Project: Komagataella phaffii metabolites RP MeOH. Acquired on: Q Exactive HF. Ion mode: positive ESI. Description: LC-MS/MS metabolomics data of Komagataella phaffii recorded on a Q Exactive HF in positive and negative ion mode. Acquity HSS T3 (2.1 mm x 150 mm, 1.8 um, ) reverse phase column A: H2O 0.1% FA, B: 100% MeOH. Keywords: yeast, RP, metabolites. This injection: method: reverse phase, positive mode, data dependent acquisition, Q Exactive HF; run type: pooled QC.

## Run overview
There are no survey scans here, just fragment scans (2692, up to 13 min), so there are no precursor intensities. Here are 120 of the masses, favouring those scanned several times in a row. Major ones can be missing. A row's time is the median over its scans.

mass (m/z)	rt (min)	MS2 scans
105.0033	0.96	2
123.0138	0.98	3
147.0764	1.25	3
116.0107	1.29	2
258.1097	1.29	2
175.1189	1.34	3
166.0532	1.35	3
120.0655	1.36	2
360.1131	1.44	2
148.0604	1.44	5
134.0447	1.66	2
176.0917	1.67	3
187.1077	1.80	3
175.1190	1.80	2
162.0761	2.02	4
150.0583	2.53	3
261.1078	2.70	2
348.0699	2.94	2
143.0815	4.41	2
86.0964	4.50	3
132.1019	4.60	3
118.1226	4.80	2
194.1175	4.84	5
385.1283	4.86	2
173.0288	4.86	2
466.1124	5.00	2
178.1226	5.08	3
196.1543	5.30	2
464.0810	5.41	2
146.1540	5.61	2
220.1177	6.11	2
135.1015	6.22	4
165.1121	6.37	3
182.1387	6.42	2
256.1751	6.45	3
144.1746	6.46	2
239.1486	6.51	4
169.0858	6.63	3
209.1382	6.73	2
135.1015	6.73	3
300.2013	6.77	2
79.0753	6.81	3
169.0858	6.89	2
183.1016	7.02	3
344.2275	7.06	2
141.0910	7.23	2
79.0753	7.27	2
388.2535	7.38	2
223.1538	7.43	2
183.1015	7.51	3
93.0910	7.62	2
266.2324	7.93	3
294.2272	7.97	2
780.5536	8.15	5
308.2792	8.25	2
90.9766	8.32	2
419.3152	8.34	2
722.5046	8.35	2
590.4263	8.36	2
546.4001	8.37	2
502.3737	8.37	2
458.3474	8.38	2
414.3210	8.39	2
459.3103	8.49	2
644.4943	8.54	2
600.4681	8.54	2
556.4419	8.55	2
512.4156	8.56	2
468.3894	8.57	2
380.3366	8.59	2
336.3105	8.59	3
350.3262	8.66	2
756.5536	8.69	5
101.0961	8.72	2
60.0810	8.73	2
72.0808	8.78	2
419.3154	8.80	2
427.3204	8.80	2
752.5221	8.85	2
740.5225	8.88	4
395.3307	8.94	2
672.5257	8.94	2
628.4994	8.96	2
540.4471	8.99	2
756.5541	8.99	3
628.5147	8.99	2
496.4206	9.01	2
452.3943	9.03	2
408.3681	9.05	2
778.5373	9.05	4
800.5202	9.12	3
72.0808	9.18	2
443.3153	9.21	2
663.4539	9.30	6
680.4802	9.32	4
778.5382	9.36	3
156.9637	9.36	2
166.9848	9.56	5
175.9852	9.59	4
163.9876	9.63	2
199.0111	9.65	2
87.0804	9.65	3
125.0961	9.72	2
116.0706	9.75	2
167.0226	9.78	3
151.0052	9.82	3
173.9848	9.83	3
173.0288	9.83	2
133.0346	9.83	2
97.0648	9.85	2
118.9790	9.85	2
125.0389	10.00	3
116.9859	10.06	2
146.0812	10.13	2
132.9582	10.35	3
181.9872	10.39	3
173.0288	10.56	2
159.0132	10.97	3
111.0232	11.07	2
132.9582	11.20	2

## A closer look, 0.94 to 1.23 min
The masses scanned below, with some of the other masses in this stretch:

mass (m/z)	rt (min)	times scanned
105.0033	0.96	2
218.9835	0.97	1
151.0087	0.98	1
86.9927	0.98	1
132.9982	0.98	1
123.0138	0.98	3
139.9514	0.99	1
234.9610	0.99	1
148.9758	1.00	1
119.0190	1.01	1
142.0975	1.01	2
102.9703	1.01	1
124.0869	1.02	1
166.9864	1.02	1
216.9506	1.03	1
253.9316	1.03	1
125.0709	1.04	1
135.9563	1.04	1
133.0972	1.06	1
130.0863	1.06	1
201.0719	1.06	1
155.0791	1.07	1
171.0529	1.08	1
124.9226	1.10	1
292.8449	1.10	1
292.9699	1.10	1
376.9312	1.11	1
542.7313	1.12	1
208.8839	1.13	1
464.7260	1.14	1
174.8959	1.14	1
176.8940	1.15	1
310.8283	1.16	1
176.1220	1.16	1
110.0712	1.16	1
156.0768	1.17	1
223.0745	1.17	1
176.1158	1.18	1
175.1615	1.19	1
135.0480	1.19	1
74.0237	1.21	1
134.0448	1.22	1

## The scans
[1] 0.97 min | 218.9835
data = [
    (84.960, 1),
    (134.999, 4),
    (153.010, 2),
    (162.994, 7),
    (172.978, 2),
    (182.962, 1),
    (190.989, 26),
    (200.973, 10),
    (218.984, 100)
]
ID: Precursor loses H2O to 200.973, CO to 190.989. Best ion formula, uncertain: C7H4N2NaO3S+. This spectrum alone may not be enough to confirm it.

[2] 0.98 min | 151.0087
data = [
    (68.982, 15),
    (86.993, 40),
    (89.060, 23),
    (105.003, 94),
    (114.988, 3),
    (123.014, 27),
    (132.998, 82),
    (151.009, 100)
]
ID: Likely magnesium adduct ion: MgC3H6NO3Na+.

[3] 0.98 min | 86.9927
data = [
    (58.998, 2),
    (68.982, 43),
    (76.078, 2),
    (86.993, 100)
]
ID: Likely inorganic or metal-containing ion.

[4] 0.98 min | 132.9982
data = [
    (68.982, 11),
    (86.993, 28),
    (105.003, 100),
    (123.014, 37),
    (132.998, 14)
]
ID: Precursor loses CO to 105.003, CH2O2 to 86.993, CH2O2 + H2O to 68.982.

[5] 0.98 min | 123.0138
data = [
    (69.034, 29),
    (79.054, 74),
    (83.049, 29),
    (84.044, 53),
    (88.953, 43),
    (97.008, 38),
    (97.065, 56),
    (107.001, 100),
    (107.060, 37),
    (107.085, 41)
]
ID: Unassigned.

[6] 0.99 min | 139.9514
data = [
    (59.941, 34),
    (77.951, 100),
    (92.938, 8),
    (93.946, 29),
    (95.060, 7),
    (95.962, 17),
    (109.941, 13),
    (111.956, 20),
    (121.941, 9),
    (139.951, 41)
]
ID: Likely inorganic or metal-containing ion.

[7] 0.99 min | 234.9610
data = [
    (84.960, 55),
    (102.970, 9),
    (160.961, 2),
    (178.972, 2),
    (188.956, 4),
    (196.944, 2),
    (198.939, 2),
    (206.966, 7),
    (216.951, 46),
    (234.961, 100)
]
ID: Likely inorganic or metal-containing ion.

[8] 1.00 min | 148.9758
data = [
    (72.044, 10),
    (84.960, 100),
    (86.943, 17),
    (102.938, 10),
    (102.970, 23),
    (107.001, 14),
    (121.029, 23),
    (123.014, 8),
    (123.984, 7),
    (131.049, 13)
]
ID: Likely calcium adduct ion: CaC2H5O5+.

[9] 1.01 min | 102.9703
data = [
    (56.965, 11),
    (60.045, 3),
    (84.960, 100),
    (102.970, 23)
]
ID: Likely inorganic or metal-containing ion.

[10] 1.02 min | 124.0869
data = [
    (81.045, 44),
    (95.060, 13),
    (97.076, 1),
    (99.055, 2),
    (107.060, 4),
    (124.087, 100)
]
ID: Assigned ions: 95.060 C5H7N2+, 81.045 C4H5N2+. Composition C6H10N3+; not identified further.

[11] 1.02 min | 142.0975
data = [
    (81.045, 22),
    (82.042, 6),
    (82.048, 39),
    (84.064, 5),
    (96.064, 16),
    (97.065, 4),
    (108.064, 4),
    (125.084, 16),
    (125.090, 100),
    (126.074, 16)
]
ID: Best ion formula, uncertain: C6H12N3O+. Some main peaks are unassigned, so the spectrum may be mixed.

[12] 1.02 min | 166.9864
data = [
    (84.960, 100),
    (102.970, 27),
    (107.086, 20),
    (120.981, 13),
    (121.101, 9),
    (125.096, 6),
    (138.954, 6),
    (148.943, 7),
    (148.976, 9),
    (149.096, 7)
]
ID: Precursor loses CH2O2 to 120.981, CH2O2 + H2O to 102.970.

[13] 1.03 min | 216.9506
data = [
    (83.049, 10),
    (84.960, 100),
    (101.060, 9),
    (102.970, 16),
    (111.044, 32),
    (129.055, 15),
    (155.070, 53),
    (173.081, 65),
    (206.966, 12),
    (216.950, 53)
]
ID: Unknown.

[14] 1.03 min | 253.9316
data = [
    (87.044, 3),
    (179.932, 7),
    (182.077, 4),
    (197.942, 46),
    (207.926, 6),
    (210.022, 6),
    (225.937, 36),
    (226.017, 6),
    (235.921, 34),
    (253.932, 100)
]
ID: Likely inorganic or metal-containing ion.

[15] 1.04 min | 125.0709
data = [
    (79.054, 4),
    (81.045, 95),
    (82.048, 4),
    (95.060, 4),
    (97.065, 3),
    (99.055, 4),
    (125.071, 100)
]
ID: Fragment formulas: 99.055 C4H7N2O+, 95.060 C5H7N2+, 81.045 C4H5N2+. Composition C6H9N2O+; not identified further.

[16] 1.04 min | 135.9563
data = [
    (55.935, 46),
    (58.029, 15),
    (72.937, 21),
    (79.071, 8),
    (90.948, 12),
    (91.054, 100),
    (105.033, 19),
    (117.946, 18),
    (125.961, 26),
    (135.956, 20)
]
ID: Likely iron adduct ion: FeH4N2O3+.

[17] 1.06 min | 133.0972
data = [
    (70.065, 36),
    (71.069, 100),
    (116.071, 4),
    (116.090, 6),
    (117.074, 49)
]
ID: Peaks explained: 116.071 C5H10NO2+, 70.065 C4H8N+. Likely formula C5H12N2O2 ([M+H]+, ion C5H13N2O2+). Some main peaks are unassigned, so the spectrum may be mixed.

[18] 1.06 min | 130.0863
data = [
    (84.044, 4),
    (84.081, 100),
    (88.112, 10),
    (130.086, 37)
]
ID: Likely formula C6H11NO2 ([M+H]+, ion C6H12NO2+). Likely class: Carboxylic acids and derivatives.
Candidates for C6H11NO2 [M+H]+, with the chance of each: cycloleucine, NC1(C(=O)O)CCCC1 10%; something else 90%

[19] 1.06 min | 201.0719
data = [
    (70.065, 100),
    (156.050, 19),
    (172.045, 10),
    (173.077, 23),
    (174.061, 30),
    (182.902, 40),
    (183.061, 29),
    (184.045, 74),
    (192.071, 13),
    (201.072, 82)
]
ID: Precursor loses NH3 to 184.045, H2O to 183.061, HCN to 174.061, CO to 173.077.

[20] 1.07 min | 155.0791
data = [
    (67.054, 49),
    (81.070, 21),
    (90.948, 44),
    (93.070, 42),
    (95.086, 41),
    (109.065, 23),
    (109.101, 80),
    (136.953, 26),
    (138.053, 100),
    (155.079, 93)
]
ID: Comes out with scan 17, and the two masses fit one molecule, C5H12N2O2, as [M+H]+ there and [M+Na]+ here. From this scan alone: Precursor loses NH3 to 138.053.

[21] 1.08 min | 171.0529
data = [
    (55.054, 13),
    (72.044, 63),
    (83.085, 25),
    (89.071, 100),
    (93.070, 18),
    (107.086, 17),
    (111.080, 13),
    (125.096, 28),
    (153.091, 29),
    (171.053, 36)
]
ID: Elutes with scan 17, and together they fit one molecule, C5H12N2O2, as [M+H]+ there and [M+K]+ here. The ion is then C5H12KN2O2+.

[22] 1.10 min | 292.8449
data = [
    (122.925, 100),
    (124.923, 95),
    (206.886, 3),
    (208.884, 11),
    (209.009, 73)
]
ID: Likely inorganic or metal-containing ion.

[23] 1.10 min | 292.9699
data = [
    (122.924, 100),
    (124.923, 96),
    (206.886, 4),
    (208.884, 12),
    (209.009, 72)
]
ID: Likely inorganic or metal-containing ion.

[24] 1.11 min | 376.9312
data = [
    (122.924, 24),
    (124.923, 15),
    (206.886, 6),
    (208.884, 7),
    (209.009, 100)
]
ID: Candidate ion formulas, none certain: C12H7BrFO8+ 0.13.

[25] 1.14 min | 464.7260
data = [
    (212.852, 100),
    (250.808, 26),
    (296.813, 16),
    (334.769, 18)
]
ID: Likely inorganic or metal-containing ion.

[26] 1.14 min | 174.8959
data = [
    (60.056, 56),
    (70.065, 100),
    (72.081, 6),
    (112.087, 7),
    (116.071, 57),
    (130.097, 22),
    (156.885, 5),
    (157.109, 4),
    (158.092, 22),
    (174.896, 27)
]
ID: Not annotated.

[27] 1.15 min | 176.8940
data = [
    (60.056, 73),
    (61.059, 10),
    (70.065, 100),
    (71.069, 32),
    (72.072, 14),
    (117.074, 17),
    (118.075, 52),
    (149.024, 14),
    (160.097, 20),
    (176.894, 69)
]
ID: Unknown.

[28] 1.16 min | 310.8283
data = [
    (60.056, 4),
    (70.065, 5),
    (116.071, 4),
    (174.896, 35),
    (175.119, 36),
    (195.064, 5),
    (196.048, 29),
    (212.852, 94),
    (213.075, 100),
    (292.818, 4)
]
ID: Precursor loses H3PO4 to 212.852. Small ions: 70.065 C4H8N+.

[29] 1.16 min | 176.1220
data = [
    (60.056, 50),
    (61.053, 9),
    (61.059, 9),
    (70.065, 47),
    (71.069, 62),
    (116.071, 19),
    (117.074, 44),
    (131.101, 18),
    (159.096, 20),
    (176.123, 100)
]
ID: Precursor loses NH3 to 159.096, CH3NO to 131.101. Composition C6H15N4O2+; not identified further. The selected precursor is its M+1 isotope peak.

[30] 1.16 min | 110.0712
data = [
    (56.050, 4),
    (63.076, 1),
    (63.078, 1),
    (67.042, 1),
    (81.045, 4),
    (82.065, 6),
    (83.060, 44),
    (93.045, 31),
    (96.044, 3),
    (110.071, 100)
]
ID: Fragments: 93.045 C5H5N2+, 83.060 C4H7N2+, 81.045 C4H5N2+, 56.050 C3H6N+. Composition C5H8N3+; not identified further.

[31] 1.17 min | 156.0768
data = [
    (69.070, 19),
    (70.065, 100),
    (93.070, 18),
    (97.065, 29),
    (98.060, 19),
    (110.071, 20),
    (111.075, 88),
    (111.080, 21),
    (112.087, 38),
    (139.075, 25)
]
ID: Precursor loses CO2 to 112.087, CH2O2 to 110.071. Best ion formula, uncertain: C6H10N3O2+. This spectrum alone may not be enough to confirm it.

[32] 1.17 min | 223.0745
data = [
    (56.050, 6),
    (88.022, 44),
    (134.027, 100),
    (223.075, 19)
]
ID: Assigned product ions: 134.027 C4H8NO2S+, 88.022 C3H6NS+, 56.050 C3H6N+. Likely Cystathionine, NC(CCSCC(N)C(=O)O)C(=O)O (C7H14N2O4S, [M+H]+). Likely class: Carboxylic acids and derivatives.
Candidates for C7H14N2O4S [M+H]+, with the chance of each: Cystathionine, NC(CCSCC(N)C(=O)O)C(=O)O 90%; something else 10%

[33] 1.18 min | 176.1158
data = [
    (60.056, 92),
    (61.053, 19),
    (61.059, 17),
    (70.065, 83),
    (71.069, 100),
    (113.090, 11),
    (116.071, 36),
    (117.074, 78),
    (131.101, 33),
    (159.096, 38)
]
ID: Small ions: 116.071 C5H10NO2+, 70.065 C4H8N+. Possible markers: 70.065 (proline immonium).

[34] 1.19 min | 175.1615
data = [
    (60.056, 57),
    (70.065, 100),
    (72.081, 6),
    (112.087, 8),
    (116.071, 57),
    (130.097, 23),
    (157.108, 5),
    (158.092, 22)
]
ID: No annotation.

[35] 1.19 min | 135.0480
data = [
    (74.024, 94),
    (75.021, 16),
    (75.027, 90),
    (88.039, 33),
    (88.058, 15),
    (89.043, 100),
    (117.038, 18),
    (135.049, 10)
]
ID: Precursor loses H2O to 117.038, CH2O2 to 89.043, C2H4O2 to 75.027. Composition C4H8NO4+; not identified further. The selected precursor is its M+1 isotope peak.

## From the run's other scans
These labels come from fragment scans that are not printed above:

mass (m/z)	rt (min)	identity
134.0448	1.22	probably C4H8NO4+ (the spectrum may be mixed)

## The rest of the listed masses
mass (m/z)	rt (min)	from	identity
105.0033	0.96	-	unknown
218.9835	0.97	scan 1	tentatively C7H4N2NaO3S+
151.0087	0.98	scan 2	probably a magnesium adduct ion
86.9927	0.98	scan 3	probably an inorganic or metal-containing ion
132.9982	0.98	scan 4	unknown
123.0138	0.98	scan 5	unknown
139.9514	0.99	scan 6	probably an inorganic or metal-containing ion
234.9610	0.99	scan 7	probably an inorganic or metal-containing ion
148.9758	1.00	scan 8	probably a calcium adduct ion
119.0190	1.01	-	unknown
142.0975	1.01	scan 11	tentatively C6H12N3O+ (the spectrum may be mixed)
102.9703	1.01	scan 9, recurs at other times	probably an inorganic or metal-containing ion (perhaps background, or a peak's tail)
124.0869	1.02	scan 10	C6H10N3+
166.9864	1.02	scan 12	unknown
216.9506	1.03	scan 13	unknown
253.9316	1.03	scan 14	probably an inorganic or metal-containing ion
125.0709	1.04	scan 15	C6H9N2O+
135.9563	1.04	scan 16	probably an iron adduct ion
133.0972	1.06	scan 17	probably C5H12N2O2 [M+H]+ (the spectrum may be mixed)
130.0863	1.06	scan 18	probably C6H11NO2 [M+H]+
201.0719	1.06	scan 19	unknown
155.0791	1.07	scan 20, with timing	probably [M+Na]+ of the molecule that gives 133.0972 (C5H12N2O2)
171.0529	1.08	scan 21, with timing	probably [M+K]+ of the molecule that gives 133.0972 (C5H12N2O2)
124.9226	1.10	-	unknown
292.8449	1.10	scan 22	probably an inorganic or metal-containing ion
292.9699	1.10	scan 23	probably an inorganic or metal-containing ion
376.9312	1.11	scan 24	unknown
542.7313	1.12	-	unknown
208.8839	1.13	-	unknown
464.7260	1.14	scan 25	probably an inorganic or metal-containing ion
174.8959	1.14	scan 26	unknown
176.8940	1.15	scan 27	unknown
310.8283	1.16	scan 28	unknown
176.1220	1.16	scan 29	perhaps an isotope peak of C6H15N4O2+
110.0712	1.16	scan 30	C5H8N3+
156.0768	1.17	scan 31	tentatively C6H10N3O2+
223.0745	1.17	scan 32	likely Cystathionine, C7H14N2O4S [M+H]+
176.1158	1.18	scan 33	unknown
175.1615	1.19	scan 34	unknown
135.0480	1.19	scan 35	perhaps an isotope peak of C4H8NO4+
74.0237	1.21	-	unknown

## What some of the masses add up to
- At 1.06 min, 3 masses probably come from one molecule, C5H12N2O2: 133.0972 [M+H]+, 155.0791 [M+Na]+ and 171.0529 [M+K]+.